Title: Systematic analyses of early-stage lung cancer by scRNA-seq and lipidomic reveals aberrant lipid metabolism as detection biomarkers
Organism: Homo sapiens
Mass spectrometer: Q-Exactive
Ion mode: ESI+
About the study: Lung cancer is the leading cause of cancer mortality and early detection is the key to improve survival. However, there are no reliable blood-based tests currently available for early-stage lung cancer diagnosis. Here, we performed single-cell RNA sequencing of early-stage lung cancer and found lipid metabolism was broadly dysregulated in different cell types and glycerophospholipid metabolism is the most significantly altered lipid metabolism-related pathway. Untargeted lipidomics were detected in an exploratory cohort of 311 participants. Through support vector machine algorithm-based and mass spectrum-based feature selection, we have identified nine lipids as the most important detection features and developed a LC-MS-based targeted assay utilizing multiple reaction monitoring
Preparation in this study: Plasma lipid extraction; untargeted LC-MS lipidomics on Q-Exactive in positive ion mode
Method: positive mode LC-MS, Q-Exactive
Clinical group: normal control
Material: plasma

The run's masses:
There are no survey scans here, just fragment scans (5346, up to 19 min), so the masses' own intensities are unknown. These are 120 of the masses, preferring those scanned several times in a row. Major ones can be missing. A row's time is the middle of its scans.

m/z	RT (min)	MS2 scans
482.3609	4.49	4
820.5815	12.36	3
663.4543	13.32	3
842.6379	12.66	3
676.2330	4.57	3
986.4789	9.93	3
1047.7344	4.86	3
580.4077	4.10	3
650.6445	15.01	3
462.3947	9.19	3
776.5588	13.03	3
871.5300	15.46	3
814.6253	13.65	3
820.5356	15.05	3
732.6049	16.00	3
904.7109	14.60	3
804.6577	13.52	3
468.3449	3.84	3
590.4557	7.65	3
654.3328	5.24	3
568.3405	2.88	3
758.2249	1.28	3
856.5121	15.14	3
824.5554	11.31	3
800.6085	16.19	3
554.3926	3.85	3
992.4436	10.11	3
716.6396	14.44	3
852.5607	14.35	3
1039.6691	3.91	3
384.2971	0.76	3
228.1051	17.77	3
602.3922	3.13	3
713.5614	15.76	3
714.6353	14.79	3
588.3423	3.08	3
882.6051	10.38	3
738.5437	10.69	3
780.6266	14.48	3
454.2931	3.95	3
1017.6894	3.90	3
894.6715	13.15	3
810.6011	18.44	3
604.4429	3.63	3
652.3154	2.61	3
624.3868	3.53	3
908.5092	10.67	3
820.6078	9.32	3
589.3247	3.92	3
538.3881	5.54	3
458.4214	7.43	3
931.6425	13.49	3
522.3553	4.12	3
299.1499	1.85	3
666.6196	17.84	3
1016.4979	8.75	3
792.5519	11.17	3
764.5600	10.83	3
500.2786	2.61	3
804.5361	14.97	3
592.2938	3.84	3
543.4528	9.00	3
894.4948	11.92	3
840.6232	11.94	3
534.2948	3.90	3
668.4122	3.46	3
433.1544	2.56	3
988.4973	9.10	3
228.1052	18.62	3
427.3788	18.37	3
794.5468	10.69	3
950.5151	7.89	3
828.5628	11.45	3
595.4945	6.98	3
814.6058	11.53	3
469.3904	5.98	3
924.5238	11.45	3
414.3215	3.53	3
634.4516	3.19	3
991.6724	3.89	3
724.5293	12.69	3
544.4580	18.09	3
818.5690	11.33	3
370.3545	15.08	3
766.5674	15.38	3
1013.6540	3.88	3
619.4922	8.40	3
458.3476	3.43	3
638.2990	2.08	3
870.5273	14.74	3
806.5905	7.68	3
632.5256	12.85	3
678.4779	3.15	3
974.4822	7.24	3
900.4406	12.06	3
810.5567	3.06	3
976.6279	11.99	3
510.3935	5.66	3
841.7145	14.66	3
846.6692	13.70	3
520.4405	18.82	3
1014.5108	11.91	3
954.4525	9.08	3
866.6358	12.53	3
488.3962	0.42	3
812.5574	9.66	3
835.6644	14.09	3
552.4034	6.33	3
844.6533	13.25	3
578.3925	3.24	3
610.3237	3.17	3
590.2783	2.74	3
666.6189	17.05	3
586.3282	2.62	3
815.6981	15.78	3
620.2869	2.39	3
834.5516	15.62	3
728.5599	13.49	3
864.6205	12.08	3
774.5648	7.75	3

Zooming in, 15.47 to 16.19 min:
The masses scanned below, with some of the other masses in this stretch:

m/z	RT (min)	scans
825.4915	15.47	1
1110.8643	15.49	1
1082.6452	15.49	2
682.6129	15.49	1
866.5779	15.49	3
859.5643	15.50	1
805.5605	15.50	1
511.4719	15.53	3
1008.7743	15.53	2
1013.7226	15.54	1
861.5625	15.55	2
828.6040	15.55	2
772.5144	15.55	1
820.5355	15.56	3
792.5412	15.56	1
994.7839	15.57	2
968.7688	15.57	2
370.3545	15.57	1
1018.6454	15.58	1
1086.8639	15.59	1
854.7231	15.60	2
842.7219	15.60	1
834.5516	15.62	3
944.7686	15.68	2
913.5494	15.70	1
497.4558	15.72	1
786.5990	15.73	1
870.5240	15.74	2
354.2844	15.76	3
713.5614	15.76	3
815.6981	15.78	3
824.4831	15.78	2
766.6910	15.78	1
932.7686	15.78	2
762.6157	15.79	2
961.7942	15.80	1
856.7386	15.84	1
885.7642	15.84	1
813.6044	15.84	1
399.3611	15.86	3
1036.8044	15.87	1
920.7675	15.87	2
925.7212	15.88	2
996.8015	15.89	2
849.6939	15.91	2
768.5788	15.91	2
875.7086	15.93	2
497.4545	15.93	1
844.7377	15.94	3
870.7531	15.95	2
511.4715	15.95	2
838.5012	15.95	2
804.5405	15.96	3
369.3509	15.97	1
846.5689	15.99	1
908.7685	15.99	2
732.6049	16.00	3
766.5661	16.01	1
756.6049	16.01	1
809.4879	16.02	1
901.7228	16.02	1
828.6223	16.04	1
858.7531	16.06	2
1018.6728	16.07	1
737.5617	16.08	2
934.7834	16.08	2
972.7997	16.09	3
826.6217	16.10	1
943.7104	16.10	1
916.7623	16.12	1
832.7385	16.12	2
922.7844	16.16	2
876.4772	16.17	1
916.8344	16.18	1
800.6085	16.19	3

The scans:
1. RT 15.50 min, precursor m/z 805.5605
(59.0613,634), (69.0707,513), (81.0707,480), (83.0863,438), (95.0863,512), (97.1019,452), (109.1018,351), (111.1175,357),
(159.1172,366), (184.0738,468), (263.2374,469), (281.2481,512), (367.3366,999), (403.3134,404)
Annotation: Fragments with one fitting formula: 159.1172 C12H15+, 111.1175 C8H15+, 109.1018 C8H13+, 97.1019 C7H13+, 95.0863 C7H11+, 83.0863 C6H11+, 81.0707 C6H9+, 69.0707 C5H9+, 59.0613 C2H7N2+. Formula: undetermined. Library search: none.

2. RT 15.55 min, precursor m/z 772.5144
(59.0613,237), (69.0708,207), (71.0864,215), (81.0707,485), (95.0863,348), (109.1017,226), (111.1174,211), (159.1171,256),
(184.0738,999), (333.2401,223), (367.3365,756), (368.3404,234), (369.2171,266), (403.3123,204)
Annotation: Fragments with one fitting formula: 111.1174 C8H15+, 109.1017 C8H13+, 95.0863 C7H11+, 81.0707 C6H9+, 71.0864 C5H11+, 69.0708 C5H9+, 59.0613 C2H7N2+. Formula: undetermined. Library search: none.

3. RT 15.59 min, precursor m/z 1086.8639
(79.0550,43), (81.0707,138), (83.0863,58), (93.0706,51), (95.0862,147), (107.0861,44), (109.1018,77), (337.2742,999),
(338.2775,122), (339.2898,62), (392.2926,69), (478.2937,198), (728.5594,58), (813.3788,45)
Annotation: Fragments with one fitting formula: 109.1018 C8H13+, 95.0862 C7H11+, 93.0706 C7H9+, 83.0863 C6H11+, 81.0707 C6H9+. Formula: undetermined. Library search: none.

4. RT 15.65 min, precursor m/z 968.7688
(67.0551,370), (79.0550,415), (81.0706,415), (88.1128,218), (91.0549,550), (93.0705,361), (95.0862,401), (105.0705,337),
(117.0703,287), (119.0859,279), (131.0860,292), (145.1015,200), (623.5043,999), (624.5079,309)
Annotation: Composition C63H102NO6+; not identified further. Confidence 1.00.
Peak formulas, by exact mass: 67.0551: C5H7+; 79.0550: C6H7+; 81.0706: C6H9+; 91.0549: C7H7+; 93.0705: C7H9+; 95.0862: C7H11+; 105.0705: C8H9+; 117.0703: C9H9+; 119.0859: C9H11+; 131.0860: C10H11+; 145.1015: C11H13+; 623.5043: C41H67O4+

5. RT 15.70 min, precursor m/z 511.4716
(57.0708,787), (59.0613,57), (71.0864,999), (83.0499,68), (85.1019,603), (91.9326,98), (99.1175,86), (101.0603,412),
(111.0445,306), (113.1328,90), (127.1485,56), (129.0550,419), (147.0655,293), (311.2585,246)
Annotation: Composition C32H63O4+; not identified further. Confidence 0.99. Likely class: Fatty Acyls.
Peak formulas, by exact mass: 57.0708: C4H9+; 71.0864: C5H11+; 83.0499: C5H7O+; 85.1019: C6H13+; 99.1175: C7H15+; 101.0603: C5H9O2+; 111.0445: C6H7O2+; 113.1328: C8H17+; 127.1485: C9H19+; 129.0550: C6H9O3+; 147.0655: C6H11O4+; 311.2585: C19H35O3+

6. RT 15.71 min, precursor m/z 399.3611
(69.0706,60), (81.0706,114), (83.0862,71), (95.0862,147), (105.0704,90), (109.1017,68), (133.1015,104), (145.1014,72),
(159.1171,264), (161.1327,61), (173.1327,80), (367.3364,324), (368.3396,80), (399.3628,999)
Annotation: Composition C28H47O+; not identified further. Confidence 0.99.
Peak formulas, by exact mass: 69.0706: C5H9+; 81.0706: C6H9+; 83.0862: C6H11+; 95.0862: C7H11+; 105.0704: C8H9+; 109.1017: C8H13+; 133.1015: C10H13+; 145.1014: C11H13+; 159.1171: C12H15+; 161.1327: C12H17+; 173.1327: C13H17+; 367.3364: C27H43+; 399.3628: precursor

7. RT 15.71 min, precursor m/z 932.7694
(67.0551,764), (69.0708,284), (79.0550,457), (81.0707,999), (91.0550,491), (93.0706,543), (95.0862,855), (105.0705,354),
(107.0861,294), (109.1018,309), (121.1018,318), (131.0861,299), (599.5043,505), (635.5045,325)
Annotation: Composition C60H102NO6+; not identified further. Confidence 0.96.
Peak formulas, by exact mass: 67.0551: C5H7+; 69.0708: C5H9+; 79.0550: C6H7+; 81.0707: C6H9+; 91.0550: C7H7+; 93.0706: C7H9+; 95.0862: C7H11+; 105.0705: C8H9+; 107.0861: C8H11+; 109.1018: C8H13+; 121.1018: C9H13+; 131.0861: C10H11+; 599.5043: C39H67O4+; 635.5045: C42H67O4+

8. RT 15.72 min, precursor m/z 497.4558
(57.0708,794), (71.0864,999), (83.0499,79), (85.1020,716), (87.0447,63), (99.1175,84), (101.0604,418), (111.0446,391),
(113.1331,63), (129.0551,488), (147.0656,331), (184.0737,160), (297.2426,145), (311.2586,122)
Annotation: Composition C31H61O4+; not identified further. Confidence 0.99.
Peak formulas, by exact mass: 57.0708: C4H9+; 71.0864: C5H11+; 83.0499: C5H7O+; 85.1020: C6H13+; 87.0447: C4H7O2+; 99.1175: C7H15+; 101.0604: C5H9O2+; 111.0446: C6H7O2+; 113.1331: C8H17+; 129.0551: C6H9O3+; 147.0656: C6H11O4+; 297.2426: C18H33O3+; 311.2586: C19H35O3+

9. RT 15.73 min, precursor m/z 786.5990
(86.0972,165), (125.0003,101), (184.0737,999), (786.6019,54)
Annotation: Lipid: PC 36:2 (C44H84NO8P, [M+H]+).
Peak formulas, by exact mass: 86.0972: C5H12N+; 125.0003: C2H6O4P+; 786.6019: precursor

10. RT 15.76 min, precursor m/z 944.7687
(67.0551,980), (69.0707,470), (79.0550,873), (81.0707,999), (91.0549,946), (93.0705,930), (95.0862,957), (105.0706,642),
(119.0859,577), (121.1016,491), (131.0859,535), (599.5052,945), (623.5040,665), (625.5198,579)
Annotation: Composition C61H102NO6+; not identified further. Confidence 1.00.
Peak formulas, by exact mass: 67.0551: C5H7+; 69.0707: C5H9+; 79.0550: C6H7+; 81.0707: C6H9+; 91.0549: C7H7+; 93.0705: C7H9+; 95.0862: C7H11+; 105.0706: C8H9+; 119.0859: C9H11+; 121.1016: C9H13+; 131.0859: C10H11+; 599.5052: C39H67O4+; 623.5040: C41H67O4+; 625.5198: C41H69O4+

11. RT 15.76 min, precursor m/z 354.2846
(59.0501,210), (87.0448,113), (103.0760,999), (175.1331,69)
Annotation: C17H40NO6+; most likely C17H36O6 as [M+NH4]+. No structure assigned. Confidence 0.95.
Peak formulas, by exact mass: 59.0501: C3H7O+; 87.0448: C4H7O2+; 103.0760: C5H11O2+; 175.1331: C9H19O3+
Chance of each structure for C17H36O6 [M+NH4]+: CCCCOCCOCCOCOCCOCCOCCCC (0.42); other (0.58)

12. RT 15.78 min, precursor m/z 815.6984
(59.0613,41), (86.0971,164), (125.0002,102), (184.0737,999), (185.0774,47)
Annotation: sphingomyelin; SM 42:1;O2; C47H95N2O6P; [M+H]+. Only the total of carbons and double bonds is known.
Peak formulas, by exact mass: 59.0613: C2H7N2+; 86.0971: C5H12N+; 125.0002: C2H6O4P+

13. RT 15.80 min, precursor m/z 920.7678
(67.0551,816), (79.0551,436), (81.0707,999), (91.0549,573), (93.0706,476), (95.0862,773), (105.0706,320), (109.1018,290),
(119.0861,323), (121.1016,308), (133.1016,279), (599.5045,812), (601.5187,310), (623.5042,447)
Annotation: [M+NH4]+ of TG 56:8, C59H98O6 (rule-based lipid annotation).
Peak formulas, by exact mass: 67.0551: C5H7+; 79.0551: C6H7+; 81.0707: C6H9+; 91.0549: C7H7+; 93.0706: C7H9+; 95.0862: C7H11+; 105.0706: C8H9+; 109.1018: C8H13+; 119.0861: C9H11+; 121.1016: C9H13+; 133.1016: C10H13+; 599.5045: C39H67O4+; 601.5187: C39H69O4+; 623.5042: C41H67O4+

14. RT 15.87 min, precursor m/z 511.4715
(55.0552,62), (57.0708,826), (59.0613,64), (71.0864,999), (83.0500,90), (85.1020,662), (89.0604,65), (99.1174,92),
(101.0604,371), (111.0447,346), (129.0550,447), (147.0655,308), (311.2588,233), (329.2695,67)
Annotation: Composition C32H63O4+; not identified further. Confidence 0.99.
Peak formulas, by exact mass: 55.0552: C4H7+; 57.0708: C4H9+; 71.0864: C5H11+; 83.0500: C5H7O+; 85.1020: C6H13+; 99.1174: C7H15+; 101.0604: C5H9O2+; 111.0447: C6H7O2+; 129.0550: C6H9O3+; 147.0655: C6H11O4+; 311.2588: C19H35O3+; 329.2695: C19H37O4+

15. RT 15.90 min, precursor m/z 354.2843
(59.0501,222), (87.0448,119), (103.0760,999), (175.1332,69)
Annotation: C17H40NO6+; most likely C17H36O6 as [M+NH4]+. No structure assigned. Confidence 0.95.
Peak formulas, by exact mass: 59.0501: C3H7O+; 87.0448: C4H7O2+; 103.0760: C5H11O2+; 175.1332: C9H19O3+
Chance of each structure for C17H36O6 [M+NH4]+: CCCCOCCOCCOCOCCOCCOCCCC (0.42); other (0.58)

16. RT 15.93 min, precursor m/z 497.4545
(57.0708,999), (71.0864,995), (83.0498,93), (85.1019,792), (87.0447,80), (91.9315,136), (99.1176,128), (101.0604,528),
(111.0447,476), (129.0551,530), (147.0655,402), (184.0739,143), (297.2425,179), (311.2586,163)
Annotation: Composition C31H61O4+; not identified further. Confidence 0.99.
Peak formulas, by exact mass: 57.0708: C4H9+; 71.0864: C5H11+; 83.0498: C5H7O+; 85.1019: C6H13+; 87.0447: C4H7O2+; 99.1176: C7H15+; 101.0604: C5H9O2+; 111.0447: C6H7O2+; 129.0551: C6H9O3+; 147.0655: C6H11O4+; 297.2425: C18H33O3+; 311.2586: C19H35O3+

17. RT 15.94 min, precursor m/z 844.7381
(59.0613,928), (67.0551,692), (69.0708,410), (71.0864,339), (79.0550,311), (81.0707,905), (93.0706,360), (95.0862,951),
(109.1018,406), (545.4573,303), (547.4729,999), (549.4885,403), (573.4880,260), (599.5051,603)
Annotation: [M+NH4]+ of TG 50:4, C53H94O6 (rule-based lipid annotation).
Peak formulas, by exact mass: 67.0551: C5H7+; 69.0708: C5H9+; 71.0864: C5H11+; 79.0550: C6H7+; 81.0707: C6H9+; 93.0706: C7H9+; 95.0862: C7H11+; 109.1018: C8H13+; 545.4573: C35H61O4+; 547.4729: C35H63O4+; 549.4885: C35H65O4+; 573.4880: C37H65O4+; 599.5051: C39H67O4+

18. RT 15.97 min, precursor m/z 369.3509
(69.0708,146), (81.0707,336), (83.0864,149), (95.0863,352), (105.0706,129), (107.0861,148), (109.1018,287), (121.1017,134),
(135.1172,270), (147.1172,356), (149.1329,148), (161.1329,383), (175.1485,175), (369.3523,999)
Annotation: Composition C27H45+; not identified further. Confidence 1.00.
Peak formulas, by exact mass: 69.0708: C5H9+; 81.0707: C6H9+; 83.0864: C6H11+; 95.0863: C7H11+; 105.0706: C8H9+; 107.0861: C8H11+; 109.1018: C8H13+; 121.1017: C9H13+; 135.1172: C10H15+; 147.1172: C11H15+; 149.1329: C11H17+; 161.1329: C12H17+; 175.1485: C13H19+; 369.3523: precursor

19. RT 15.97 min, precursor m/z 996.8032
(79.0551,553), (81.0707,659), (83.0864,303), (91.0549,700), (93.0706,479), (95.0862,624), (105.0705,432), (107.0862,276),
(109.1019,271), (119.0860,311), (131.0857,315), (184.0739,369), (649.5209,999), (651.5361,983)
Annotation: Precursor ion composition C65H106NO6+; no structure assigned.
Peak formulas, by exact mass: 79.0551: C6H7+; 81.0707: C6H9+; 83.0864: C6H11+; 91.0549: C7H7+; 93.0706: C7H9+; 95.0862: C7H11+; 105.0705: C8H9+; 107.0862: C8H11+; 109.1019: C8H13+; 119.0860: C9H11+; 131.0857: C10H11+; 649.5209: C43H69O4+; 651.5361: C43H71O4+

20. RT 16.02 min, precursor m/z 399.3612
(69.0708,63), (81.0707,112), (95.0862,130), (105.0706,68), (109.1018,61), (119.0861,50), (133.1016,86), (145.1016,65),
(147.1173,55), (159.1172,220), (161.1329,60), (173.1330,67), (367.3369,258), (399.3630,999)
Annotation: Composition C28H47O+; not identified further. Confidence 0.99.
Peak formulas, by exact mass: 69.0708: C5H9+; 81.0707: C6H9+; 95.0862: C7H11+; 105.0706: C8H9+; 109.1018: C8H13+; 119.0861: C9H11+; 133.1016: C10H13+; 145.1016: C11H13+; 147.1173: C11H15+; 159.1172: C12H15+; 161.1329: C12H17+; 173.1330: C13H17+; 367.3369: C27H43+; 399.3630: precursor

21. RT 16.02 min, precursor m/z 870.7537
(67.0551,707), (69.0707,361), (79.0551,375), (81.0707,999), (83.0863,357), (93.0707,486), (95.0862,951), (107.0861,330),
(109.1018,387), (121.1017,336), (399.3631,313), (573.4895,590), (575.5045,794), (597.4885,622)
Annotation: Level 3: TG 52:5 | C55H96O6 | [M+NH4]+.
Peak formulas, by exact mass: 67.0551: C5H7+; 69.0707: C5H9+; 79.0551: C6H7+; 81.0707: C6H9+; 83.0863: C6H11+; 93.0707: C7H9+; 95.0862: C7H11+; 107.0861: C8H11+; 109.1018: C8H13+; 121.1017: C9H13+; 399.3631: C28H47O+; 573.4895: C37H65O4+; 575.5045: C37H67O4+; 597.4885: C39H65O4+

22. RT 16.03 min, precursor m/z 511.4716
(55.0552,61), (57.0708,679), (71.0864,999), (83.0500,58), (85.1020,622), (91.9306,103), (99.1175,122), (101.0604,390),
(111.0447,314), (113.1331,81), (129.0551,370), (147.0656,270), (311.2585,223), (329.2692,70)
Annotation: Composition C32H63O4+; not identified further. Confidence 0.99.
Peak formulas, by exact mass: 55.0552: C4H7+; 57.0708: C4H9+; 71.0864: C5H11+; 83.0500: C5H7O+; 85.1020: C6H13+; 99.1175: C7H15+; 101.0604: C5H9O2+; 111.0447: C6H7O2+; 113.1331: C8H17+; 129.0551: C6H9O3+; 147.0656: C6H11O4+; 311.2585: C19H35O3+; 329.2692: C19H37O4+

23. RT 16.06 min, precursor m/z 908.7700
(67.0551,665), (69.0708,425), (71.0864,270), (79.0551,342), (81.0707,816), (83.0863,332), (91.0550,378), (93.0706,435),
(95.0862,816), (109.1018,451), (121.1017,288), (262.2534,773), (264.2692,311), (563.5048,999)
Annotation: Composition C58H102NO6+; not identified further. Confidence 1.00. Likely class: Glycerolipids.
Peak formulas, by exact mass: 67.0551: C5H7+; 69.0708: C5H9+; 71.0864: C5H11+; 79.0551: C6H7+; 81.0707: C6H9+; 83.0863: C6H11+; 91.0550: C7H7+; 93.0706: C7H9+; 95.0862: C7H11+; 109.1018: C8H13+; 121.1017: C9H13+; 262.2534: C18H32N+; 264.2692: C18H34N+; 563.5048: C36H67O4+

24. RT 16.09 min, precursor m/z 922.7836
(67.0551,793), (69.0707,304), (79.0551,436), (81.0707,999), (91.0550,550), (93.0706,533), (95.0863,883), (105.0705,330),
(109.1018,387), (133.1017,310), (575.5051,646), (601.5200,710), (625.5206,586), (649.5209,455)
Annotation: Lipid: TG 56:7 (C59H100O6, [M+NH4]+).
Peak formulas, by exact mass: 67.0551: C5H7+; 69.0707: C5H9+; 79.0551: C6H7+; 81.0707: C6H9+; 91.0550: C7H7+; 93.0706: C7H9+; 95.0863: C7H11+; 105.0705: C8H9+; 109.1018: C8H13+; 133.1017: C10H13+; 575.5051: C37H67O4+; 601.5200: C39H69O4+; 625.5206: C41H69O4+; 649.5209: C43H69O4+

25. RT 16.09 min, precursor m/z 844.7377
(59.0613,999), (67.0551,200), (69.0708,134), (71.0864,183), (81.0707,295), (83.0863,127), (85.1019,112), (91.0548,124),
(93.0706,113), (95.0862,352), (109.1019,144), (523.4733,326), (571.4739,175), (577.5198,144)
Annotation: Level 3: TG 50:4 | C53H94O6 | [M+NH4]+. Only the total of carbons and double bonds is known.
Peak formulas, by exact mass: 67.0551: C5H7+; 69.0708: C5H9+; 71.0864: C5H11+; 81.0707: C6H9+; 83.0863: C6H11+; 85.1019: C6H13+; 91.0548: C7H7+; 93.0706: C7H9+; 95.0862: C7H11+; 109.1019: C8H13+; 523.4733: C33H63O4+; 571.4739: C37H63O4+; 577.5198: C37H69O4+

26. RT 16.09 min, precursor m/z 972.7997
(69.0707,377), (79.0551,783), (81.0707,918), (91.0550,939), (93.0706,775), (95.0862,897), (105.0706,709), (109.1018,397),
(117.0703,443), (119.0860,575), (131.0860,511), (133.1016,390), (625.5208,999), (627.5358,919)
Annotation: Composition C63H106NO6+; not identified further. Confidence 1.00. Likely class: Glycerolipids.
Peak formulas, by exact mass: 69.0707: C5H9+; 79.0551: C6H7+; 81.0707: C6H9+; 91.0550: C7H7+; 93.0706: C7H9+; 95.0862: C7H11+; 105.0706: C8H9+; 109.1018: C8H13+; 117.0703: C9H9+; 119.0860: C9H11+; 131.0860: C10H11+; 133.1016: C10H13+; 625.5208: C41H69O4+; 627.5358: C41H71O4+

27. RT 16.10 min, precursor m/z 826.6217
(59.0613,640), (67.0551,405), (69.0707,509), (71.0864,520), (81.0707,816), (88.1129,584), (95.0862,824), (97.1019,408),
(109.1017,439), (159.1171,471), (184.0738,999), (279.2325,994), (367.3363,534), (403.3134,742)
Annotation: Fragments with one fitting formula: 109.1017 C8H13+, 97.1019 C7H13+, 95.0862 C7H11+, 88.1129 C5H14N+, 81.0707 C6H9+, 71.0864 C5H11+, 69.0707 C5H9+, 67.0551 C5H7+, 59.0613 C2H7N2+. Formula: undetermined. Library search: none.

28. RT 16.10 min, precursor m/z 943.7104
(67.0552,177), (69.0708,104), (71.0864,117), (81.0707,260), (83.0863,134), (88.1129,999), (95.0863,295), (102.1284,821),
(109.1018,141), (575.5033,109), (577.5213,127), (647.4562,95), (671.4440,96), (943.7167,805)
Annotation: Appears at about the same time as scan 24, and the two masses fit one molecule, C59H100O6, as [M+NH4]+ there and [M+K]+ here. That would make the ion C59H100KO6+.

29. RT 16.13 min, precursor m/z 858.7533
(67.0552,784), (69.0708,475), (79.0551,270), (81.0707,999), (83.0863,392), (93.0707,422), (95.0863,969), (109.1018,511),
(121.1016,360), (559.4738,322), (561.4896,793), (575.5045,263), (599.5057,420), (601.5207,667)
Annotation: Level 3: TG 51:4 | C54H96O6 | [M+NH4]+.
Peak formulas, by exact mass: 67.0552: C5H7+; 69.0708: C5H9+; 79.0551: C6H7+; 81.0707: C6H9+; 83.0863: C6H11+; 93.0707: C7H9+; 95.0863: C7H11+; 109.1018: C8H13+; 121.1016: C9H13+; 559.4738: C36H63O4+; 561.4896: C36H65O4+; 575.5045: C37H67O4+; 599.5057: C39H67O4+; 601.5207: C39H69O4+

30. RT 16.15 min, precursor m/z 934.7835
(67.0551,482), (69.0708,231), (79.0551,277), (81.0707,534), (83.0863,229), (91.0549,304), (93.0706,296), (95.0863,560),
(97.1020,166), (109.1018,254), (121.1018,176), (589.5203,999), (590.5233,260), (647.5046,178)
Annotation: Composition C60H104NO6+; not identified further. Confidence 0.98.
Peak formulas, by exact mass: 67.0551: C5H7+; 69.0708: C5H9+; 79.0551: C6H7+; 81.0707: C6H9+; 83.0863: C6H11+; 91.0549: C7H7+; 93.0706: C7H9+; 95.0863: C7H11+; 97.1020: C7H13+; 109.1018: C8H13+; 121.1018: C9H13+; 589.5203: C38H69O4+; 647.5046: C43H67O4+

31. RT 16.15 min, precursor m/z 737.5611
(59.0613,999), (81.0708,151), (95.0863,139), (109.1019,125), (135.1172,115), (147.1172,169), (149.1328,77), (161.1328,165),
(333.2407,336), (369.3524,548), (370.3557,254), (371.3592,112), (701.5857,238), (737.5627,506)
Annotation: Losses from the precursor: HCl to 701.5857. Fragments with one fitting formula: 149.1328 C11H17+, 147.1172 C11H15+, 135.1172 C10H15+, 109.1019 C8H13+, 95.0863 C7H11+, 81.0708 C6H9+, 59.0613 C2H7N2+. Formula: undetermined. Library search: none.

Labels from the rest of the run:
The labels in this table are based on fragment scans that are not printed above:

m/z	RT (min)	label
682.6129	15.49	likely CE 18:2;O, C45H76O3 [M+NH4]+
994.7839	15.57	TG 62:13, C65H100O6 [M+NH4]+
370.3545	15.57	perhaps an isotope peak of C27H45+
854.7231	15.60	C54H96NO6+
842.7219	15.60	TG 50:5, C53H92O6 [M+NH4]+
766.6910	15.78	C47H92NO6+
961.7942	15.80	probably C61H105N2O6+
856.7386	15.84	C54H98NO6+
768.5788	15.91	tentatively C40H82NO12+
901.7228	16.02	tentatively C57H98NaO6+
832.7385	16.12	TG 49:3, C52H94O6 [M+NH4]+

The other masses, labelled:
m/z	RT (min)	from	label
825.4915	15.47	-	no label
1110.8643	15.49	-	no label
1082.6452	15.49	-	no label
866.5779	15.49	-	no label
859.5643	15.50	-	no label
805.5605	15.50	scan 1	no label
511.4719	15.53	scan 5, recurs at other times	C32H63O4+ (perhaps background, or a peak's tail)
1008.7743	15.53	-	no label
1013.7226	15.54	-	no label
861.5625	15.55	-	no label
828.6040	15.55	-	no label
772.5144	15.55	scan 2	no label
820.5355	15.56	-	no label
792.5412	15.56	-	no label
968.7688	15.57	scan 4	C63H102NO6+
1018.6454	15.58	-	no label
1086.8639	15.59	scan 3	no label
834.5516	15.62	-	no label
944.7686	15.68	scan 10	C61H102NO6+
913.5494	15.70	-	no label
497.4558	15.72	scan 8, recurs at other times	C31H61O4+ (perhaps background, or a peak's tail)
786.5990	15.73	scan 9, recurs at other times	PC 36:2, C44H84NO8P [M+H]+ (perhaps background, or a peak's tail)
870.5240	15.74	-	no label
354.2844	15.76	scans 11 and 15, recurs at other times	probably C17H36O6 [M+NH4]+ (perhaps background, or a peak's tail)
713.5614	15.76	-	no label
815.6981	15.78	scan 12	SM 42:1;O2, C47H95N2O6P [M+H]+
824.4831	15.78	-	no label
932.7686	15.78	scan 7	C60H102NO6+
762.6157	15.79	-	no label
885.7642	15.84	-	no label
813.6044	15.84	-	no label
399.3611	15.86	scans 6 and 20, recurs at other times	C28H47O+ (perhaps background, or a peak's tail)
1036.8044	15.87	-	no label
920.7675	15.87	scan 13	TG 56:8, C59H98O6 [M+NH4]+
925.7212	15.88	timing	probably [M+Na]+ of the molecule that gives 920.7675 (TG 56:8)
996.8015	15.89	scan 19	C65H106NO6+
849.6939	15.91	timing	probably [M+Na]+ of the molecule that gives 844.7377 (TG 50:4)
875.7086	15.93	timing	probably [M+Na]+ of the molecule that gives 870.7531 (TG 52:5)
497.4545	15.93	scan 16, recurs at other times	C31H61O4+ (perhaps background, or a peak's tail)
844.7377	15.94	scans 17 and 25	TG 50:4, C53H94O6 [M+NH4]+
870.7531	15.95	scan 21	TG 52:5, C55H96O6 [M+NH4]+
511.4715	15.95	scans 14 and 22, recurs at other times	C32H63O4+ (perhaps background, or a peak's tail)
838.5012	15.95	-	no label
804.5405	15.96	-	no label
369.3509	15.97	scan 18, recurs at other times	C27H45+ (perhaps background, or a peak's tail)
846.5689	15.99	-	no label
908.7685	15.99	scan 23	C58H102NO6+
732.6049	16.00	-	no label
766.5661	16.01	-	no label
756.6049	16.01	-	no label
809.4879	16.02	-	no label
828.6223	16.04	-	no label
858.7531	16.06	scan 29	TG 51:4, C54H96O6 [M+NH4]+
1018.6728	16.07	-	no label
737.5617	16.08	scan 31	no label
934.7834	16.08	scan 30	C60H104NO6+
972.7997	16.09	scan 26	C63H106NO6+
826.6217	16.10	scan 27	no label
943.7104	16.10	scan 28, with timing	probably [M+K]+ of the molecule that gives 922.7844 (TG 56:7)
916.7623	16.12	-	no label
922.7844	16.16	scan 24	TG 56:7, C59H100O6 [M+NH4]+
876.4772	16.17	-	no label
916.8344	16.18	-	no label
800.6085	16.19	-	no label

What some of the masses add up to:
- At 15.87 min, 2 masses probably come from one molecule, TG 56:8 (C59H98O6): 920.7675 [M+NH4]+ and 925.7212 [M+Na]+.
- At 15.94 min, 2 masses probably come from one molecule, TG 50:4 (C53H94O6): 844.7377 [M+NH4]+ and 849.6939 [M+Na]+.
- At 15.95 min, 2 masses probably come from one molecule, TG 52:5 (C55H96O6): 870.7531 [M+NH4]+ and 875.7086 [M+Na]+.
- At 16.16 min, 2 masses probably come from one molecule, TG 56:7 (C59H100O6): 922.7844 [M+NH4]+ and 943.7104 [M+K]+.